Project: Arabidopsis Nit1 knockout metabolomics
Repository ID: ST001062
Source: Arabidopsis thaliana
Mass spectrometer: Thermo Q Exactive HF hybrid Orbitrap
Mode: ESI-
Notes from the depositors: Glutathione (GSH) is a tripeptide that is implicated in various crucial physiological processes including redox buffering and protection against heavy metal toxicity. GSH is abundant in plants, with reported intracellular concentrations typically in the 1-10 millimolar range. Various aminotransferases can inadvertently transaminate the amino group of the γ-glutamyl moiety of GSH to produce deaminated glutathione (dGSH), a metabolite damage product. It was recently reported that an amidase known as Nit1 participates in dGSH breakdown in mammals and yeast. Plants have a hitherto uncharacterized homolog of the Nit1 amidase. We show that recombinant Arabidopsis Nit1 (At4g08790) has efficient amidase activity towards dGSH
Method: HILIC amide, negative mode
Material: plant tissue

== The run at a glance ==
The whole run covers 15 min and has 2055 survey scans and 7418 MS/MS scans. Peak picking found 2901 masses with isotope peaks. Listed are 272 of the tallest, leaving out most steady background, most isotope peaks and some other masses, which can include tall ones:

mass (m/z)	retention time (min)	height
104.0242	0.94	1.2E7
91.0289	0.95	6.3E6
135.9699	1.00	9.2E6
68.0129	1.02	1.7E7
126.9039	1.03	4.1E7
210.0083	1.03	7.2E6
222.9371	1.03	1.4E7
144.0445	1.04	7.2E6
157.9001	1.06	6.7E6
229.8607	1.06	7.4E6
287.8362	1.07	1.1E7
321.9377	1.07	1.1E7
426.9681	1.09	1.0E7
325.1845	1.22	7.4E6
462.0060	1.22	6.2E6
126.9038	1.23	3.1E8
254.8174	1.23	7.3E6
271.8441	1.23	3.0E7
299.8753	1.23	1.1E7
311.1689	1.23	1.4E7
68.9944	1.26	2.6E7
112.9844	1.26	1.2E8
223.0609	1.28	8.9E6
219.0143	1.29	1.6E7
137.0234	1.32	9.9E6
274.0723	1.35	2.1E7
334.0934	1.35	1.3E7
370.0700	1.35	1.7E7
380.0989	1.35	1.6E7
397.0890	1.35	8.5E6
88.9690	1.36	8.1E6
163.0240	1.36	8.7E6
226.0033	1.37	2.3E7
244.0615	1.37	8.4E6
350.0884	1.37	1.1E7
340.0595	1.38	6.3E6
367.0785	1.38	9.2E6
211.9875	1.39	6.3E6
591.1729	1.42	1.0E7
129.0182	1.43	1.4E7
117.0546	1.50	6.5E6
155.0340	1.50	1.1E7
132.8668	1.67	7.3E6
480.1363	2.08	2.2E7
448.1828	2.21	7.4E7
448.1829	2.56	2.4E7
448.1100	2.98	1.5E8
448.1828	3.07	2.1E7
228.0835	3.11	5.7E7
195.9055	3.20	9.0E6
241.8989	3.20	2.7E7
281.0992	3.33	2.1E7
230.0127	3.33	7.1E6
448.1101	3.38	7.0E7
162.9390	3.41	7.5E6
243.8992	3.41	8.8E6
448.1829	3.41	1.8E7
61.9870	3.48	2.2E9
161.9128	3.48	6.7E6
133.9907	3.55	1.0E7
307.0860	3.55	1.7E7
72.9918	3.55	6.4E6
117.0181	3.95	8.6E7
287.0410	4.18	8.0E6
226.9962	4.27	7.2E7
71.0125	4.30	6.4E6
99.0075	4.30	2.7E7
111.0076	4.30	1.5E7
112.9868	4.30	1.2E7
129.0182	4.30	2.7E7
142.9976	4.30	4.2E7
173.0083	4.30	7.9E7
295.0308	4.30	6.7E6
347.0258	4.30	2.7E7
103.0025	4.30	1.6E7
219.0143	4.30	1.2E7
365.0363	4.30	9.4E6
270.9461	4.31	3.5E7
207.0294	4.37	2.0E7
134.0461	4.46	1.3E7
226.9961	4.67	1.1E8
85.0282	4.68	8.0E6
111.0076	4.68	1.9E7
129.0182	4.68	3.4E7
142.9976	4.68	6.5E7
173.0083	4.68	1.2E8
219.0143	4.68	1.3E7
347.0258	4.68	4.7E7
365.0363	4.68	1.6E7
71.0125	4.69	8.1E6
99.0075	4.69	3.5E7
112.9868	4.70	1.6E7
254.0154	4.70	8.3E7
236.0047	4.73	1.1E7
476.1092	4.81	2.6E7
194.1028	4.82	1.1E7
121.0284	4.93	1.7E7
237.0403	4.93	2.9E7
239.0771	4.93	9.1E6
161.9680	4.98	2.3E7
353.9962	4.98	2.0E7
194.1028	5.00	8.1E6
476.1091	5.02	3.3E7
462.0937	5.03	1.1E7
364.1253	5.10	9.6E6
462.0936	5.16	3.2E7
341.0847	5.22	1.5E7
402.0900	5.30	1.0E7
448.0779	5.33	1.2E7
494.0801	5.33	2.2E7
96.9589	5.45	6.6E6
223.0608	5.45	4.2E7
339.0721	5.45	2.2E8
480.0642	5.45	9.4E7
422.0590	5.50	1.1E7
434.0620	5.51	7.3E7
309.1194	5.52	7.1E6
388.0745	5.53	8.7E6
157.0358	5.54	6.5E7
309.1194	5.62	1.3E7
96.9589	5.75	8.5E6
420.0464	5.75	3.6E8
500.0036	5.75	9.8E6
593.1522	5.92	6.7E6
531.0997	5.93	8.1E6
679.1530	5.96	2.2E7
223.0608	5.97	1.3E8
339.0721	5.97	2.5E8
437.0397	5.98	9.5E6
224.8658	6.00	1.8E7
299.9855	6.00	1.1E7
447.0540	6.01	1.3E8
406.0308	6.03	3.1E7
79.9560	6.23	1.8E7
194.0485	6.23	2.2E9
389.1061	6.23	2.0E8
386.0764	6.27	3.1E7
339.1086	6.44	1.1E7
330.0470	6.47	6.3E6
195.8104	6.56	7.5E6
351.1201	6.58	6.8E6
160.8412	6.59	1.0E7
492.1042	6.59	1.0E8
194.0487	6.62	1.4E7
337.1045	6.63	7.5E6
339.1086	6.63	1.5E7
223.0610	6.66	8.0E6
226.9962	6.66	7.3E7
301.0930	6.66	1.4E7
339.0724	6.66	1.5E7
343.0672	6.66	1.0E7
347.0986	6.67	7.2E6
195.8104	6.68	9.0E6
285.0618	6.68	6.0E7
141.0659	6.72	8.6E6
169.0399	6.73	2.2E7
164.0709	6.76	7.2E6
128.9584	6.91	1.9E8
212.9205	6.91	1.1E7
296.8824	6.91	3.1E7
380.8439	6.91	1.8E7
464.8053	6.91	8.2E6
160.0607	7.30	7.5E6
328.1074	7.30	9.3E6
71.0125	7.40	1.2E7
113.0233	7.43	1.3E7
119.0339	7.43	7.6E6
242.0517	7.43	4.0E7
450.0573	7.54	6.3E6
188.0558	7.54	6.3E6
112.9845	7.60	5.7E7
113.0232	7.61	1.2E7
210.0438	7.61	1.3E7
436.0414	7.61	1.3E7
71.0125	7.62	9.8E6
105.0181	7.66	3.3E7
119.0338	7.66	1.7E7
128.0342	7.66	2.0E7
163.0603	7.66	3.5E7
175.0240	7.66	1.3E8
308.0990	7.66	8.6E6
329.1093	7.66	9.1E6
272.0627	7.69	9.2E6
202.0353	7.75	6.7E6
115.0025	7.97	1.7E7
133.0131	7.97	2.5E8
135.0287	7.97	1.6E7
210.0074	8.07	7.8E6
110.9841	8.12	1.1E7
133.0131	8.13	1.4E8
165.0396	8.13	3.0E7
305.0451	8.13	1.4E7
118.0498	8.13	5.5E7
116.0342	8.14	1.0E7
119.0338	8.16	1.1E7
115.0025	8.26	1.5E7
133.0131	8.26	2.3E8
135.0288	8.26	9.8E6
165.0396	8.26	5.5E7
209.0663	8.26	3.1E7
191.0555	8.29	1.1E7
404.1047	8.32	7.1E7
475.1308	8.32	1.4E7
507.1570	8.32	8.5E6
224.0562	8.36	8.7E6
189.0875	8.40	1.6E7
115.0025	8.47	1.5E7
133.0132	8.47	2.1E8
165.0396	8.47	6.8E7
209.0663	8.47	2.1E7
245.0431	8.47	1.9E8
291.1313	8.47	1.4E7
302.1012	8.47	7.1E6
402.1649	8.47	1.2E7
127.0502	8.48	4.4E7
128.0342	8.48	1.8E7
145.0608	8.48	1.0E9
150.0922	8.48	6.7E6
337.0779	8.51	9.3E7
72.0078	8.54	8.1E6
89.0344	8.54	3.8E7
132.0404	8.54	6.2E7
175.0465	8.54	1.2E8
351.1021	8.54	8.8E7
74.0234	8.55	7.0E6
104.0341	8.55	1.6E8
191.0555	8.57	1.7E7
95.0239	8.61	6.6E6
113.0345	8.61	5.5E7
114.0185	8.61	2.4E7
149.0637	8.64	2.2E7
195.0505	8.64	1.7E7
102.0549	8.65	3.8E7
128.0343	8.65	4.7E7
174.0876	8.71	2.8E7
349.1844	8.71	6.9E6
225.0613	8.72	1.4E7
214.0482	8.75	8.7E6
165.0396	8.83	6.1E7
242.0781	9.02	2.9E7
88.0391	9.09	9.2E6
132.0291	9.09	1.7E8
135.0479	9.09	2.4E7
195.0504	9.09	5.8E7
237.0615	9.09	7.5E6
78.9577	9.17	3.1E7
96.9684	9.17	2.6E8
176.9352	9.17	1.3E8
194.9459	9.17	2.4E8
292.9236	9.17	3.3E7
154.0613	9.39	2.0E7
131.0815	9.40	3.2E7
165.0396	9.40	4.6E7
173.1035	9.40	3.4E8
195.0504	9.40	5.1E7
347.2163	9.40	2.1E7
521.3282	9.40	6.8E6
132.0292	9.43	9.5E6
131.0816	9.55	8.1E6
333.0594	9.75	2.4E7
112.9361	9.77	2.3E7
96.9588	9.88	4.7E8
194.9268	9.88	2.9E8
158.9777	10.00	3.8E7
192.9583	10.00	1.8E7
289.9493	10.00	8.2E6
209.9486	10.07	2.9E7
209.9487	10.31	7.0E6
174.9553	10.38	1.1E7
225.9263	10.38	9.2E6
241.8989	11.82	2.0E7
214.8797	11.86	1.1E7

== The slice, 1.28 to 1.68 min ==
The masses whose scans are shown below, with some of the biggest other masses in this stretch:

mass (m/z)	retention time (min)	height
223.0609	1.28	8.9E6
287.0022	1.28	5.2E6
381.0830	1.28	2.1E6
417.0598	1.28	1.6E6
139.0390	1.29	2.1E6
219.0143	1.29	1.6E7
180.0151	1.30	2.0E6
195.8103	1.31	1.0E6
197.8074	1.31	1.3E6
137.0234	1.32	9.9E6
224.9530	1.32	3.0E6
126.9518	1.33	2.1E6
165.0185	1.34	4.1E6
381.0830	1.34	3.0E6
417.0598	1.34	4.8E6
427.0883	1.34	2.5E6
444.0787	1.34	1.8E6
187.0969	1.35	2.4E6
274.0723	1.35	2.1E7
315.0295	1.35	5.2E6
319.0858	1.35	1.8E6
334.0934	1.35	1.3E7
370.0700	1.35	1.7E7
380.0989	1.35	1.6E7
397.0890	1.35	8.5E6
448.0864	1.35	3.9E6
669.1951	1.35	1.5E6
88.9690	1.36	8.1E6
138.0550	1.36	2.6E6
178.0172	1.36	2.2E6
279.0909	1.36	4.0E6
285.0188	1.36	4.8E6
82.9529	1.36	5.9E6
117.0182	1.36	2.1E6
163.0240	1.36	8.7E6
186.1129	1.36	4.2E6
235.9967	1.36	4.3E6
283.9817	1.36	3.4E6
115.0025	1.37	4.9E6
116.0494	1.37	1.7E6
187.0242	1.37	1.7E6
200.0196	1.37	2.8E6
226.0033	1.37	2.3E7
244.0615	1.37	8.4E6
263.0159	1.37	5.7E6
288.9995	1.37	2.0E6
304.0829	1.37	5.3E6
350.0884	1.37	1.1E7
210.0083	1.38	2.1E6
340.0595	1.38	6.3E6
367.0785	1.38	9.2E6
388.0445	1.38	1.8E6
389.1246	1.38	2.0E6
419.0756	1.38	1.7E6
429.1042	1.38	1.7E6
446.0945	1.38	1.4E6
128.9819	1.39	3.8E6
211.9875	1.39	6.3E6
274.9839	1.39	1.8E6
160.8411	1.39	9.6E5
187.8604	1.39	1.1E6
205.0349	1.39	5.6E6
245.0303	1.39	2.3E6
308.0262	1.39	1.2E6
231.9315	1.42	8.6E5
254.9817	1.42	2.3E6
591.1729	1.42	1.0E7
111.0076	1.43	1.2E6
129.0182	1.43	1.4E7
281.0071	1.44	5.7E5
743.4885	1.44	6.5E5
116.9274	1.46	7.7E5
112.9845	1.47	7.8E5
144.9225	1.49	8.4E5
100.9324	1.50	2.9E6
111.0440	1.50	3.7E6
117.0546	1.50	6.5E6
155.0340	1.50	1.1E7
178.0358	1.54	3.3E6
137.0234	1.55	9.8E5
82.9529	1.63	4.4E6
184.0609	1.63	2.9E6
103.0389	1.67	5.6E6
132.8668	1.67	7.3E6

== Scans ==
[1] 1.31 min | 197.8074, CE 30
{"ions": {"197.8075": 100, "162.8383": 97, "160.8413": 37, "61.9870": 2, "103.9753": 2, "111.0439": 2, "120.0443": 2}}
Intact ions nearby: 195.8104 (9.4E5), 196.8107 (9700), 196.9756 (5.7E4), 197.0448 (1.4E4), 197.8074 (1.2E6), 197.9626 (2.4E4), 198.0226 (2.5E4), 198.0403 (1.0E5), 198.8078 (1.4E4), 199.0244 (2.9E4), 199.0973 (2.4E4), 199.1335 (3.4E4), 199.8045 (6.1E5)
Likely inorganic or metal-containing ion. This scan alone may not settle the call.

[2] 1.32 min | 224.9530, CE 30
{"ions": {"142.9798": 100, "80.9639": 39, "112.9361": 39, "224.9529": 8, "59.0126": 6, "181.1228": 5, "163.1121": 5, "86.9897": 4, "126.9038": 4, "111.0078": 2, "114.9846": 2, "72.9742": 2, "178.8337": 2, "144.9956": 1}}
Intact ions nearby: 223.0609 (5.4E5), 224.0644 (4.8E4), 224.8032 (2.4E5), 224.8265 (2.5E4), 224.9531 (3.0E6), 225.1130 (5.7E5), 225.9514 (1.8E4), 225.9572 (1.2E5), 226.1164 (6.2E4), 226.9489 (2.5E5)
Composition C5H5O6S2-; not identified further.
Assigned peaks: 224.9529: precursor; 142.9798: C5H3O3S- loss of H2O3S; 112.9361: HO3S2- loss of C5H4O3; 80.9639: HO3S- loss of C5H4O3S; 59.0126: C2H3O2- loss of C3H2O4S2

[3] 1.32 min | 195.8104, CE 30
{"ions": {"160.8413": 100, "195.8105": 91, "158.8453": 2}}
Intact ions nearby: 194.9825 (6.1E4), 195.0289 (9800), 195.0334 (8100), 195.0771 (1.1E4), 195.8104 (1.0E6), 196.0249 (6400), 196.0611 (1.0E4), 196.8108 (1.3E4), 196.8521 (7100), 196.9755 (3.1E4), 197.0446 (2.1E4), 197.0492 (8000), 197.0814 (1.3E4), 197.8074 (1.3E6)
Likely inorganic or metal-containing ion.

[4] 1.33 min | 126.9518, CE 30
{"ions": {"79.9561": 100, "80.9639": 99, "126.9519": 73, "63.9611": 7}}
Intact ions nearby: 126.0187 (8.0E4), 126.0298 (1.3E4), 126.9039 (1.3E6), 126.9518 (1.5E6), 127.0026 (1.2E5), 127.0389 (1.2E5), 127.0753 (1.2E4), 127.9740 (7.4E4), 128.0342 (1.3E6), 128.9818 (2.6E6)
Composition CH3O3S2-; not identified further.
Assigned peaks: 126.9519: precursor; 80.9639: HO3S- loss of CH2S

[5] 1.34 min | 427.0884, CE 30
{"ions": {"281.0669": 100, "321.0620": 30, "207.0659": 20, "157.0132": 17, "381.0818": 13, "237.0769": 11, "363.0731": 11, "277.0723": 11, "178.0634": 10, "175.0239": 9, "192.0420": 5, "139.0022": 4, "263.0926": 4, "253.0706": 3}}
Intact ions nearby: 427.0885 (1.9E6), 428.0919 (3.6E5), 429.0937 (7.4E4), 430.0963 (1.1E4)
Composition C18H19O12-; not identified further. Another ion of the same compound would help confirm this.
Assigned peaks: 381.0818: C17H17O10- loss of CH2O2; 321.0620: C15H13O8- loss of C3H6O4; 281.0669: C13H13O7- loss of C5H6O5; 263.0926: C14H15O5- loss of C4H4O7; 237.0769: C12H13O5- loss of C6H6O7; 207.0659: C11H11O4-; 175.0239: C6H7O6-; 157.0132: C6H5O5-

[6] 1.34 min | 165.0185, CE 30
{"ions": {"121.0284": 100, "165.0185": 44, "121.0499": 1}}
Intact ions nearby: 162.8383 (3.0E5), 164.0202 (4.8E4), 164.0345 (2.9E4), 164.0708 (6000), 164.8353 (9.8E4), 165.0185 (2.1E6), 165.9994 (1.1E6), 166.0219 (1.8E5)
Ion C8H5O4-, likely [M-H]- of C8H6O4; structure open.
Assigned peaks: 165.0185: precursor; 121.0284: C7H5O2- loss of CO2
Candidates for C8H6O4 [M-H]-, with the chance of each: Terephthalic acid, O=C(O)c1ccc(C(=O)O)cc1 0.10; none of these 0.90

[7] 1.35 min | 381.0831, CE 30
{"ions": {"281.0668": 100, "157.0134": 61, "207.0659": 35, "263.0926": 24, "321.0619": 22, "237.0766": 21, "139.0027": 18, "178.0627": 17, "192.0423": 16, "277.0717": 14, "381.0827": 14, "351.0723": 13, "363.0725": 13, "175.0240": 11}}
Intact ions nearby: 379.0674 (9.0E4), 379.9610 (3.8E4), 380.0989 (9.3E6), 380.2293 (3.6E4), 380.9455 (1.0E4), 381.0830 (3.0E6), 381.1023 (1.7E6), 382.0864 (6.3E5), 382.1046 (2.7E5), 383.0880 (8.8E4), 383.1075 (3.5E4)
Appears at about the same time as scan 5, and the two masses fit one molecule, C17H18O10, as [M+HCOO]- there and [M-H]- here. That would make the ion C17H17O10-.
Assigned peaks: 381.0827: precursor; 363.0725: C17H15O9- loss of H2O; 351.0723: C16H15O9- loss of CH2O; 321.0619: C15H13O8- loss of C2H4O2; 281.0668: C13H13O7- loss of C4H4O3; 277.0717: C14H13O6- loss of C3H4O4; 263.0926: C14H15O5- loss of C3H2O5; 237.0766: C12H13O5- loss of C5H4O5; 207.0659: C11H11O4- loss of C6H6O6; 175.0240: C6H7O6-; 157.0134: C6H5O5-

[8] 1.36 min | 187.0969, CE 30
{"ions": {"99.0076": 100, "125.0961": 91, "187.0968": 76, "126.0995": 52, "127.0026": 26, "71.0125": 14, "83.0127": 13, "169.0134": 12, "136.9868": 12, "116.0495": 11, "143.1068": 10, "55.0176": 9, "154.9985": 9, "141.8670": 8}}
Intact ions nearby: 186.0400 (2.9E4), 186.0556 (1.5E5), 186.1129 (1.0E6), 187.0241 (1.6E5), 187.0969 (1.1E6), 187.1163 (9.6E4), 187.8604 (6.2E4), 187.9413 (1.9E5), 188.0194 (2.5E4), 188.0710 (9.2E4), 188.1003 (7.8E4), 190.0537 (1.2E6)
Ion C9H15O4-, likely [M-H]- of C9H16O4; structure open.
Assigned peaks: 187.0968: precursor; 143.1068: C8H15O2- loss of CO2; 125.0961: C8H13O- loss of CH2O3; 99.0076: C4H3O3- loss of C5H12O; 83.0127: C4H3O2- loss of C5H12O2; 71.0125: C3H3O2- loss of C6H12O2; 55.0176: C3H3O- loss of C6H12O3
Candidates for C9H16O4 [M-H]-, with the chance of each: Azelaic acid, O=C(O)CCCCCCCC(=O)O 0.24; 3-propylhexanedioic acid, CCCC(CCC(=O)O)CC(=O)O 0.04; none of these 0.72

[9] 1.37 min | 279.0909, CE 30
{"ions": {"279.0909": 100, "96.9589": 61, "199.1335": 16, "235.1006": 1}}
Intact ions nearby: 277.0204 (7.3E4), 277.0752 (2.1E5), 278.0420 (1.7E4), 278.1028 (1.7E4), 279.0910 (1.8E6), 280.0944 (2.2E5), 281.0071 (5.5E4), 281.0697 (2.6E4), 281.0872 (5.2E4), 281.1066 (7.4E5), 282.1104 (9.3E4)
Ion C11H19O6S-, likely [M-H]- of C11H20O6S; structure open.
Assigned peaks: 279.0909: precursor; 199.1335: C11H19O3- loss of SO3; 96.9589: HO4S- loss of C11H18O2

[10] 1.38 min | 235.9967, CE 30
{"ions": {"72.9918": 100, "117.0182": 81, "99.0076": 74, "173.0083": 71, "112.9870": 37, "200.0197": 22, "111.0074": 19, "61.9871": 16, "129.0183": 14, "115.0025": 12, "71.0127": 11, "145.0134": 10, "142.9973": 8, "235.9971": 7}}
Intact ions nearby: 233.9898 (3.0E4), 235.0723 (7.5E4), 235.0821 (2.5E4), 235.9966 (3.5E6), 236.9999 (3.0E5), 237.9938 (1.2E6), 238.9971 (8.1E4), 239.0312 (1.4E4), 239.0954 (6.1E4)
Best ion formula, uncertain: C7H7ClNO6-.
Assigned peaks: 235.9971: precursor; 200.0197: C7H6NO6- loss of HCl; 173.0083: C6H5O6- loss of CH2ClN; 145.0134: C5H5O5- loss of C2H2ClNO; 142.9973: C5H3O5- loss of C2H4ClNO; 129.0183: C5H5O4- loss of C2H2ClNO2; 117.0182: C4H5O4- loss of C3H2ClNO2; 115.0025: C4H3O4- loss of C3H4ClNO2; 112.9870: C4HO4- loss of C3H6ClNO2; 111.0074: C5H3O3- loss of C2H4ClNO3; 99.0076: C4H3O3- loss of C3H4ClNO3; 72.9918: C2HO3- loss of C5H6ClNO3; 71.0127: C3H3O2- loss of C4H4ClNO4

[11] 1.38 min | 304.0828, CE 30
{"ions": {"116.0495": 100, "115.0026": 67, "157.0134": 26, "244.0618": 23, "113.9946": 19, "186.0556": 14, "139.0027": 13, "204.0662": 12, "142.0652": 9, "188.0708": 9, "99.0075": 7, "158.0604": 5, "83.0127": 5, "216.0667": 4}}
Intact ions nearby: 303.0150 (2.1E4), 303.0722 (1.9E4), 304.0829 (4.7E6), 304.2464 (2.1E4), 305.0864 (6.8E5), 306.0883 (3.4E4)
Composition C15H14NO6-; not identified further.
Assigned peaks: 244.0618: C13H10NO4- loss of C2H4O2; 216.0667: C12H10NO3- loss of C3H4O3; 204.0662: C11H10NO3- loss of C4H4O3; 188.0708: C11H10NO2- loss of C4H4O4; 186.0556: C11H8NO2- loss of C4H6O4; 158.0604: C10H8NO- loss of C5H6O5; 157.0134: C6H5O5- loss of C9H9NO; 142.0652: C10H8N- loss of C5H6O6; 116.0495: C8H6N- loss of C7H8O6; 115.0026: C4H3O4- loss of C11H11NO2; 99.0075: C4H3O3-; 83.0127: C4H3O2-

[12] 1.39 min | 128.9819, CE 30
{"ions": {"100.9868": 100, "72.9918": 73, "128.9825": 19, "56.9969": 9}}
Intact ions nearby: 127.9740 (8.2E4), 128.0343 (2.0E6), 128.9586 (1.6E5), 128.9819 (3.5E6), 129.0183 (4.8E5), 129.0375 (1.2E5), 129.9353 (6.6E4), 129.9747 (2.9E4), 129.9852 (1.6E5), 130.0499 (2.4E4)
Ion C4HO5-, likely [M-H]- of C4H2O5; structure open.
Assigned peaks: 128.9825: precursor; 100.9868: C3HO4- loss of CO; 72.9918: C2HO3- loss of C2O2; 56.9969: C2HO2- loss of C2O3

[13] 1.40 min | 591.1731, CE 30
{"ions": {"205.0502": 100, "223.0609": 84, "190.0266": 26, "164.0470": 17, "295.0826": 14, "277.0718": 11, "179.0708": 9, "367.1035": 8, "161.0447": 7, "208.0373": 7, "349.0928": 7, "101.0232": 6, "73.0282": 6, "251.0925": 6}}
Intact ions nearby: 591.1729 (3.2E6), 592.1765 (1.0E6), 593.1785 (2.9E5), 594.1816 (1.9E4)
Likely Disinapoyl Hexoside, COc1cc(C=CC(=O)OC2OC(CO)C(O)C(O)C2OC(=O)C=Cc2cc(OC)c(O)c(OC)c2)cc(OC)c1O or a close isomer (C28H32O14, [M-H]-).
Assigned peaks: 295.0826: C14H15O7-; 277.0718: C14H13O6-; 251.0925: C13H15O5-; 223.0609: C11H11O5-; 205.0502: C11H9O4-; 179.0708: C10H11O3-; 161.0447: C6H9O5-; 101.0232: C4H5O3-; 73.0282: C3H5O2-
Candidates for C28H32O14 [M-H]-, with the chance of each: Disinapoyl Hexoside, COc1cc(C=CC(=O)OC2OC(CO)C(O)C(O)C2OC(=O)C=Cc2cc(OC)c(O)c(OC)c2)cc(OC)c1O 0.26; none of these 0.74

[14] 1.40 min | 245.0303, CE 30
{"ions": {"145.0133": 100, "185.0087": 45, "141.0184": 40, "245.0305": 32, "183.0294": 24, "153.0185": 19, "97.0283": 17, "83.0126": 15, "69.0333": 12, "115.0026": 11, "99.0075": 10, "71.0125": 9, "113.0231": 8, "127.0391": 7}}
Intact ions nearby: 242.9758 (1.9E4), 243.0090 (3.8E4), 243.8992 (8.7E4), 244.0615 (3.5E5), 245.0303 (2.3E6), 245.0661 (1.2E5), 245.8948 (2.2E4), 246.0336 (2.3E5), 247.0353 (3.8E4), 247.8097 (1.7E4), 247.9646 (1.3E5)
Composition C9H9O8-; not identified further.
Assigned peaks: 245.0305: precursor; 185.0087: C7H5O6- loss of C2H4O2; 183.0294: C8H7O5- loss of CH2O3; 153.0185: C7H5O4- loss of C2H4O4; 145.0133: C5H5O5- loss of C4H4O3; 141.0184: C6H5O4- loss of C3H4O4; 127.0391: C6H7O3- loss of C3H2O5; 115.0026: C4H3O4- loss of C5H6O4; 113.0231: C5H5O3- loss of C4H4O5; 99.0075: C4H3O3- loss of C5H6O5; 97.0283: C5H5O2- loss of C4H4O6; 83.0126: C4H3O2- loss of C5H6O6; 71.0125: C3H3O2- loss of C6H6O6; 69.0333: C4H5O- loss of C5H4O7

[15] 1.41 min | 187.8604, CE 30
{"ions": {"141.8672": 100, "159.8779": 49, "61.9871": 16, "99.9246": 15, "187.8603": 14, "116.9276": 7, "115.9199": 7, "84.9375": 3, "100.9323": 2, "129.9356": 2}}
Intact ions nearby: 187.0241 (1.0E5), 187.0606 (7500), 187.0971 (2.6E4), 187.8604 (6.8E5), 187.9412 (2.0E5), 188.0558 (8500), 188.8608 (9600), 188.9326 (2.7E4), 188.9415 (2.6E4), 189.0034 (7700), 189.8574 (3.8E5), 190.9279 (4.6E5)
Likely inorganic or metal-containing ion.

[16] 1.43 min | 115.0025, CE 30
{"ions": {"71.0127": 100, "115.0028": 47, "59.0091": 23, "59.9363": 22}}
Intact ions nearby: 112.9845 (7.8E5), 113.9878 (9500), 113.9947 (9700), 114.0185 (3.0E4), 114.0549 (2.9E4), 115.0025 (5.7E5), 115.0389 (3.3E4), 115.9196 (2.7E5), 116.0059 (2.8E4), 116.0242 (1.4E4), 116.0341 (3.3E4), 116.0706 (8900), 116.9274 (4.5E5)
Best ion formula, uncertain: C4H3O4-.
Assigned peaks: 115.0028: precursor; 71.0127: C3H3O2- loss of CO2

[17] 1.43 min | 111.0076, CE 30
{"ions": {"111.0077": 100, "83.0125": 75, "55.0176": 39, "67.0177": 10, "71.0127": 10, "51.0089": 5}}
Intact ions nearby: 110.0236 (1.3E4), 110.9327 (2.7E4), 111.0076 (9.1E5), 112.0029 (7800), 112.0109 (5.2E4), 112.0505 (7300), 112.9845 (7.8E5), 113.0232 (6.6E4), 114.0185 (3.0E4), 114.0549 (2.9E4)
Composition C5H3O3-; not identified further.
Assigned peaks: 111.0077: precursor; 83.0125: C4H3O2- loss of CO; 67.0177: C4H3O- loss of CO2; 55.0176: C3H3O- loss of C2O2

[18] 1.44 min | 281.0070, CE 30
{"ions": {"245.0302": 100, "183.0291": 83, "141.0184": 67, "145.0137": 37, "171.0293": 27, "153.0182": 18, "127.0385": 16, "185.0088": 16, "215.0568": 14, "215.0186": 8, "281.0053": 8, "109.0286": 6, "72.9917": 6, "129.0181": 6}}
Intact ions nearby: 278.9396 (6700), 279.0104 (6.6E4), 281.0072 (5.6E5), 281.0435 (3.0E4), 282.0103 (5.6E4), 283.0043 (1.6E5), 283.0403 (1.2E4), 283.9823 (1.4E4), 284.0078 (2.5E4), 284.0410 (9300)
Ion C9H10ClO8-, likely [M+Cl]- of C9H10O8; structure open. Another ion of the same compound would help confirm this.
Assigned peaks: 281.0053: precursor; 245.0302: C9H9O8- loss of HCl; 215.0186: C8H7O7- loss of CH3ClO; 185.0088: C7H5O6- loss of C2H5ClO2; 183.0291: C8H7O5- loss of CH3ClO3; 171.0293: C7H7O5- loss of C2H3ClO3; 153.0182: C7H5O4- loss of C2H5ClO4; 145.0137: C5H5O5- loss of C4H5ClO3; 141.0184: C6H5O4- loss of C3H5ClO4; 129.0181: C5H5O4- loss of C4H5ClO4; 127.0385: C6H7O3- loss of C3H3ClO5; 109.0286: C6H5O2- loss of C3H5ClO6; 72.9917: C2HO3-

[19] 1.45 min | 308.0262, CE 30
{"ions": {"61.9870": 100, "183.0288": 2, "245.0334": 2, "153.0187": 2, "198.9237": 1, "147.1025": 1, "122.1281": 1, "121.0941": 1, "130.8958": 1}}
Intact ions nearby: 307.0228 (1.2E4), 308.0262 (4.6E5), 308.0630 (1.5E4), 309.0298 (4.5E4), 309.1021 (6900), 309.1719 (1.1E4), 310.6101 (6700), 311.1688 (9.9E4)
Candidate ion formulas, none certain: C10H14NO6S2-, score 0.45. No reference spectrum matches.

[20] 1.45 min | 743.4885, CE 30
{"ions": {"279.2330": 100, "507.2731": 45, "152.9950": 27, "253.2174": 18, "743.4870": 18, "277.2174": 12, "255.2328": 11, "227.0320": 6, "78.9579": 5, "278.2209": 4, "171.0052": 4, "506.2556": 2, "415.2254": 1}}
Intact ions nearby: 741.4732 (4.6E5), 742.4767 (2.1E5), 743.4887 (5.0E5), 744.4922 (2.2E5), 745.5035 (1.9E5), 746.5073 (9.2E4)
Level 3: PG 34:3 | C40H73O10P | [M-H]-. Only the total of carbons and double bonds is known.
Assigned peaks: 743.4870: precursor; 507.2731: C24H44O9P-; 279.2330: C18H31O2-; 277.2174: C18H29O2-; 255.2328: C16H31O2-; 253.2174: C16H29O2-; 152.9950: C3H6O5P-; 78.9579: O3P-

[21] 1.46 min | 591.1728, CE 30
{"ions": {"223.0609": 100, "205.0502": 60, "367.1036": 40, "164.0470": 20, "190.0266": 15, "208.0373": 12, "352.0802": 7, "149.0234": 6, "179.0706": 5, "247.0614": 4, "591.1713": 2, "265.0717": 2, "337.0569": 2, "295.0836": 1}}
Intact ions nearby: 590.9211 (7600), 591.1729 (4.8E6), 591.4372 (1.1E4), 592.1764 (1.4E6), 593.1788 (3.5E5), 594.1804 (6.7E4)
Composition C28H31O14-; not identified further.
Assigned peaks: 591.1713: precursor; 223.0609: C11H11O5-; 205.0502: C11H9O4-; 179.0706: C10H11O3-; 149.0234: C8H5O3-

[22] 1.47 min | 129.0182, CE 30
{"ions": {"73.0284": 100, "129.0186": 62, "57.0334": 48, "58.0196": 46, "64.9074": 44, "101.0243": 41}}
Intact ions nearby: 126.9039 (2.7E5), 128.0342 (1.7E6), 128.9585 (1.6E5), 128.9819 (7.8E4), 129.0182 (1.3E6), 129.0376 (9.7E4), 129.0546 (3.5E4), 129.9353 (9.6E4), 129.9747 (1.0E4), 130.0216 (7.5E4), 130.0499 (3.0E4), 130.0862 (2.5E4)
Best ion formula, uncertain: C5H5O4-.
Assigned peaks: 129.0186: precursor; 101.0243: C4H5O3- loss of CO; 73.0284: C3H5O2- loss of C2O2; 57.0334: C3H5O- loss of C2O3

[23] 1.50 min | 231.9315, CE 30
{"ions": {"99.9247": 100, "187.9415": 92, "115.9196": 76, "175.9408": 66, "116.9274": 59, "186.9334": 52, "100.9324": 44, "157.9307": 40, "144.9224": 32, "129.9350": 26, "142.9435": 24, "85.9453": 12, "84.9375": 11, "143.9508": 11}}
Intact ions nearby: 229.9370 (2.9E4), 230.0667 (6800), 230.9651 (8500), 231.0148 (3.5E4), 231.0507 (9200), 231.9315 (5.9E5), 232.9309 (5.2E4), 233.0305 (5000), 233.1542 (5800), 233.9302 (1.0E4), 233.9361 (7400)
Likely inorganic or metal-containing ion.

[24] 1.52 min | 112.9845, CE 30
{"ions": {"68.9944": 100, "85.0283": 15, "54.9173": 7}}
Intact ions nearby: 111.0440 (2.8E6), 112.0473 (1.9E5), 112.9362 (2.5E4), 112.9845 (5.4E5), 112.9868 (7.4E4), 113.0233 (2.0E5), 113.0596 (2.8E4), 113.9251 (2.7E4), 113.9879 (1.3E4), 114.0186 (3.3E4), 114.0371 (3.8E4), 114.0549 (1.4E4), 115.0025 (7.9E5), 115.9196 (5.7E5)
[M-H]- of C2HF3O2, probably Trifluoroacetic acid, O=C(O)C(F)(F)F.
Assigned peaks: 68.9944: CF3- loss of CO2
Candidates for C2HF3O2 [M-H]-, with the chance of each: Trifluoroacetic acid, O=C(O)C(F)(F)F 0.77; none of these 0.23

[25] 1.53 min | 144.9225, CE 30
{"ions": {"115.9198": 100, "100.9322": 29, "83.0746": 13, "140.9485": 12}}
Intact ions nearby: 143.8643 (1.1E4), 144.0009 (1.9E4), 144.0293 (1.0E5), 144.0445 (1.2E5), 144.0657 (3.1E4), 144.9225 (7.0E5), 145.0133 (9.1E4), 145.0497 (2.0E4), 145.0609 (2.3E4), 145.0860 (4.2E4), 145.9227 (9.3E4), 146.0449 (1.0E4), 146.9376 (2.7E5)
Likely inorganic or metal-containing ion.

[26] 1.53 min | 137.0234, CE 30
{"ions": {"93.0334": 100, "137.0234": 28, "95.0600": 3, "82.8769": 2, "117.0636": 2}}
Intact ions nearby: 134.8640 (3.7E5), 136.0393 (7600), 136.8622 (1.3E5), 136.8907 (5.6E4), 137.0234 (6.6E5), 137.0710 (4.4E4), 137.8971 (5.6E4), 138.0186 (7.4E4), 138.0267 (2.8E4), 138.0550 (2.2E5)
Ion C7H5O3-, likely [M-H]- of C7H6O3; structure open. This scan alone may not settle the call.
Assigned peaks: 137.0234: precursor; 93.0334: C6H5O- loss of CO2
Candidates for C7H6O3 [M-H]-, with the chance of each: Salicylic acid, O=C(O)c1ccccc1O 0.23; 4-Hydroxybenzoic acid, O=C(O)c1ccc(O)cc1 0.12; O=C(O)C1=CC(=CO)C=C1 0.07; 3-hydroxybenzoic acid, O=C(O)c1cccc(O)c1 0.07; none of these 0.51

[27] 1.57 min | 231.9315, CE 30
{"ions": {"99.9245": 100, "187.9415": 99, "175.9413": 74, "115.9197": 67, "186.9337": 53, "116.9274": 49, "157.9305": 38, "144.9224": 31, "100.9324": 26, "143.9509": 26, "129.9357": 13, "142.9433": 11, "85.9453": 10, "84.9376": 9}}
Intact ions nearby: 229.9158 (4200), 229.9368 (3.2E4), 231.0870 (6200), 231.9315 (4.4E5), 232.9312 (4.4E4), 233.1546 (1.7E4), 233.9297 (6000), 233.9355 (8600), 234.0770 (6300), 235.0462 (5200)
Likely inorganic or metal-containing ion.

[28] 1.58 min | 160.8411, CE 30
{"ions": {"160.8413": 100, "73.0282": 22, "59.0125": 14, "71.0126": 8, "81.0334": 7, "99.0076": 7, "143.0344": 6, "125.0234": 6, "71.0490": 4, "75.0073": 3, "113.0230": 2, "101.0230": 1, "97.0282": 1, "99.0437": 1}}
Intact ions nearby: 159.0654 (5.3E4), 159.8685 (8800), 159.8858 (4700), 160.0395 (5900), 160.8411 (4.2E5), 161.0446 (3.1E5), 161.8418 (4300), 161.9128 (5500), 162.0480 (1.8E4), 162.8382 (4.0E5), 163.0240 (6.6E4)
No formula scored well. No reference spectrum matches.

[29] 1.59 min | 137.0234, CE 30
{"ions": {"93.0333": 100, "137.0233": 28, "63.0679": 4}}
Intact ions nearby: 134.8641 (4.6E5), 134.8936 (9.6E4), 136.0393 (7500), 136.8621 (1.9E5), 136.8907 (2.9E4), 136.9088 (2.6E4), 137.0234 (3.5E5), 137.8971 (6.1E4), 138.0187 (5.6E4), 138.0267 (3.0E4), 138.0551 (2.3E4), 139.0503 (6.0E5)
Ion C7H5O3-, likely [M-H]- of C7H6O3; structure open. This scan alone may not settle the call.
Assigned peaks: 137.0233: precursor; 93.0333: C6H5O- loss of CO2
Candidates for C7H6O3 [M-H]-, with the chance of each: Salicylic acid, O=C(O)c1ccccc1O 0.23; 4-Hydroxybenzoic acid, O=C(O)c1ccc(O)cc1 0.12; O=C(O)C1=CC(=CO)C=C1 0.07; 3-hydroxybenzoic acid, O=C(O)c1cccc(O)c1 0.07; none of these 0.51

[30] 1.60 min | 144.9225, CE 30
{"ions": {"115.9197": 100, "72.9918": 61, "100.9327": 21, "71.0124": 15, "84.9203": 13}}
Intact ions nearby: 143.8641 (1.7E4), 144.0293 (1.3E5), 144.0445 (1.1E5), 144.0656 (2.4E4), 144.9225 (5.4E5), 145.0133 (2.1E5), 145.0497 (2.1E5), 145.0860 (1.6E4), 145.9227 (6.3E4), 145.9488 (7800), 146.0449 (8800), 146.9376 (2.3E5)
Likely inorganic or metal-containing ion.

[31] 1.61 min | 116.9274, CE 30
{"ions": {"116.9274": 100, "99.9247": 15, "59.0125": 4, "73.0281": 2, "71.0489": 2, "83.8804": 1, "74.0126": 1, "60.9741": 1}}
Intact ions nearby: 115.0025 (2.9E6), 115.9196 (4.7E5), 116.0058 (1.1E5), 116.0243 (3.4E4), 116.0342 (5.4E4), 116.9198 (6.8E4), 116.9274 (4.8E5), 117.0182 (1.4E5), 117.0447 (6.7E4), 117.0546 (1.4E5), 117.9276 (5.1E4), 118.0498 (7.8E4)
No formula scored well. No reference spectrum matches.

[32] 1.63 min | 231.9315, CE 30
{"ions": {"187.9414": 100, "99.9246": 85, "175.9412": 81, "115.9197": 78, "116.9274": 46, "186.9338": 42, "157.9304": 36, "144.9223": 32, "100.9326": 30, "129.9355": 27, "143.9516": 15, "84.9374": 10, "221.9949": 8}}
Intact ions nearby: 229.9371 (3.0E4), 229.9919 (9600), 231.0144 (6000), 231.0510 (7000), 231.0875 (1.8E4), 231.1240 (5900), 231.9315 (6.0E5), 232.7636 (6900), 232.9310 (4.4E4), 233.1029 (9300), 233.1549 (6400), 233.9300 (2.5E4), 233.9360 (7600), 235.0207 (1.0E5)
Likely inorganic or metal-containing ion.

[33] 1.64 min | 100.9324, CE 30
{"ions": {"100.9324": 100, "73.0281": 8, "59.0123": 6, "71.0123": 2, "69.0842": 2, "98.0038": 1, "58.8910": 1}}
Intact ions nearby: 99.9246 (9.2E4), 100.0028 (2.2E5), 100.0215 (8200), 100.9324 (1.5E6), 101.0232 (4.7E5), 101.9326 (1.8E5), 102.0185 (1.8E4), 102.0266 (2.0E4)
No formula scored well. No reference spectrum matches.

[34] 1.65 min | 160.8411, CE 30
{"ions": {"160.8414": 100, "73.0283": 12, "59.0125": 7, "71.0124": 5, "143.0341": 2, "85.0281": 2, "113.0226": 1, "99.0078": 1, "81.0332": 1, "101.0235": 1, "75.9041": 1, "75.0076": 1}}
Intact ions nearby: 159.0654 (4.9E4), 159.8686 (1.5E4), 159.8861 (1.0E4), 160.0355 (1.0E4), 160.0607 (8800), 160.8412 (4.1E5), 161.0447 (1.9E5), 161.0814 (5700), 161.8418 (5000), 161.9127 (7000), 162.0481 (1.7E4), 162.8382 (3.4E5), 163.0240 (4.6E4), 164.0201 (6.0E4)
No formula scored well. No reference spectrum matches.

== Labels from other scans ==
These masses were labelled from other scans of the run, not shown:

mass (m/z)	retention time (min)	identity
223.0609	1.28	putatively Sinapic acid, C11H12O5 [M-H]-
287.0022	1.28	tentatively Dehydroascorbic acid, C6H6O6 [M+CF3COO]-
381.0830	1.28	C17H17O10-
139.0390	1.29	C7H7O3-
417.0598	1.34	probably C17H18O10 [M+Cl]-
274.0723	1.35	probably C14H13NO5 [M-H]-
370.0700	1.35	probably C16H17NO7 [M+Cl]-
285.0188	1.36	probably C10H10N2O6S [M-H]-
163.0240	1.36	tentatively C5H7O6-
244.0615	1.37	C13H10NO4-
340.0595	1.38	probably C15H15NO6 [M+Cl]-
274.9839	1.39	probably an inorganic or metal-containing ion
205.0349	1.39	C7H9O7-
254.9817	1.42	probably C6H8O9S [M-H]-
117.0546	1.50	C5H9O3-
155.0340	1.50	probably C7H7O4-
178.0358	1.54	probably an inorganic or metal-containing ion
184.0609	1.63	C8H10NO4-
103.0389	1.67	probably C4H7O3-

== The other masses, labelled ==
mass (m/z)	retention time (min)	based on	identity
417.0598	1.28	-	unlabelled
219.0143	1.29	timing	probably [M+HCOO]- of the molecule that gives 287.0022 (tentatively Dehydroascorbic acid)
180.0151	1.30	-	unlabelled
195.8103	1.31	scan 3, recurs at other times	probably an inorganic or metal-containing ion (perhaps background, or a peak's tail)
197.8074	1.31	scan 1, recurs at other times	probably an inorganic or metal-containing ion (perhaps background, or a peak's tail)
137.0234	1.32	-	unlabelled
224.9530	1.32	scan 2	C5H5O6S2-
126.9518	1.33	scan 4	CH3O3S2-
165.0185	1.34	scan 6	probably C8H6O4 [M-H]-
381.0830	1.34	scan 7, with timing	probably [M-H]- of the molecule that gives 417.0598 (C17H18O10)
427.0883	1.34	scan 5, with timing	probably [M+HCOO]- of the molecule that gives 417.0598 (C17H18O10)
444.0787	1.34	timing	probably [M+NO3]- of the molecule that gives 417.0598 (C17H18O10)
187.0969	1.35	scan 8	probably C9H16O4 [M-H]-
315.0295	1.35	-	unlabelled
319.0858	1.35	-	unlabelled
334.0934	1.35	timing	probably [M-H]- of the molecule that gives 370.0700 (C16H17NO7)
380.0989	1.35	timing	probably [M+HCOO]- of the molecule that gives 370.0700 (C16H17NO7)
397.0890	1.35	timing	probably [M+NO3]- of the molecule that gives 370.0700 (C16H17NO7)
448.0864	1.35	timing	probably [M+CF3COO]- of the molecule that gives 370.0700 (C16H17NO7)
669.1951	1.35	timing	probably [2M-H]- of the molecule that gives 370.0700 (C16H17NO7)
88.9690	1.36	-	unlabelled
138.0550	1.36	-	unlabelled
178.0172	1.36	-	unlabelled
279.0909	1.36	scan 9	probably C11H20O6S [M-H]-
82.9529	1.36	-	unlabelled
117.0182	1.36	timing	probably an in-source fragment of the molecule that gives 235.9967 (tentatively C7H7NO6)
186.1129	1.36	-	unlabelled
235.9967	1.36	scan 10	tentatively C7H7ClNO6-, which with 200.0196, 263.0159 and 117.0182 fits [M+Cl]- of C7H7NO6
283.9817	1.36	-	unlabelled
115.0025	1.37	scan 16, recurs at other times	tentatively C4H3O4- (perhaps background, or a peak's tail)
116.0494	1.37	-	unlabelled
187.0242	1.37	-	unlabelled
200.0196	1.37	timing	probably [M-H]- of the molecule that gives 235.9967 (tentatively C7H7NO6)
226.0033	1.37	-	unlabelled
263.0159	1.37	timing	probably [M+NO3]- of the molecule that gives 235.9967 (tentatively C7H7NO6)
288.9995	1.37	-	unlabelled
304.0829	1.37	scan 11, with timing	probably [M-H]- of the molecule that gives 340.0595 (C15H15NO6)
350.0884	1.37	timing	probably [M+HCOO]- of the molecule that gives 340.0595 (C15H15NO6)
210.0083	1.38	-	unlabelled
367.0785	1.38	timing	probably [M+NO3]- of the molecule that gives 340.0595 (C15H15NO6)
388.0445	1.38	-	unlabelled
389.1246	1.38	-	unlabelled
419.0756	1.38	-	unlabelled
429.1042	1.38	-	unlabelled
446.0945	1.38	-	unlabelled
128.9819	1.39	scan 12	probably C4H2O5 [M-H]-
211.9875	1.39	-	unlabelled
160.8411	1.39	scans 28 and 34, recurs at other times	unlabelled (perhaps background, or a peak's tail)
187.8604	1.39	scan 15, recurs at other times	probably an inorganic or metal-containing ion (perhaps background, or a peak's tail)
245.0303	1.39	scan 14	C9H9O8-
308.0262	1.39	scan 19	unlabelled
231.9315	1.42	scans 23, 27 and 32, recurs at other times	probably an inorganic or metal-containing ion (perhaps background, or a peak's tail)
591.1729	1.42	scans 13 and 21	likely Disinapoyl Hexoside or an isomer, C28H32O14 [M-H]-
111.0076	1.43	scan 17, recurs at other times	C5H3O3- (perhaps background, or a peak's tail)
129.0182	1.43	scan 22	tentatively C5H5O4-
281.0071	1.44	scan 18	probably C9H10O8 [M+Cl]-
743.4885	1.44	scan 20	PG 34:3 or its isomer BMP, C40H73O10P [M-H]-
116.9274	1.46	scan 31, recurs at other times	unlabelled (perhaps background, or a peak's tail)
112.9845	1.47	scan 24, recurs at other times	likely Trifluoroacetic acid, C2HF3O2 [M-H]-, usually a lab contaminant (perhaps background, or a peak's tail)
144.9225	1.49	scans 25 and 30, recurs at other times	probably an inorganic or metal-containing ion (perhaps background, or a peak's tail)
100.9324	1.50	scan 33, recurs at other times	unlabelled (perhaps background, or a peak's tail)
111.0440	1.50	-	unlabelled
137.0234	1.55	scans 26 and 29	probably C7H6O3 [M-H]-
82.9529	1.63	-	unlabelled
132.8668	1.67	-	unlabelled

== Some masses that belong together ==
- At 1.28 min, 2 masses probably come from one molecule, tentatively Dehydroascorbic acid (C6H6O6): 287.0022 [M+CF3COO]- and 219.0143 [M+HCOO]-.
- At 1.34 min, 4 masses probably come from one molecule, C17H18O10: 417.0598 [M+Cl]-, 381.0830 [M-H]-, 427.0883 [M+HCOO]- and 444.0787 [M+NO3]-.
- At 1.35 min, 6 masses probably come from one molecule, C16H17NO7: 370.0700 [M+Cl]-, 334.0934 [M-H]-, 380.0989 [M+HCOO]-, 397.0890 [M+NO3]-, 448.0864 [M+CF3COO]- and 669.1951 [2M-H]-.
- At 1.36 min, 4 masses probably come from one molecule, C7H7NO6: 235.9967 [M+Cl]-, 200.0196 [M-H]-, 263.0159 [M+NO3]- and 117.0182 fragment.
- At 1.38 min, 4 masses probably come from one molecule, C15H15NO6: 340.0595 [M+Cl]-, 304.0829 [M-H]-, 350.0884 [M+HCOO]- and 367.0785 [M+NO3]-.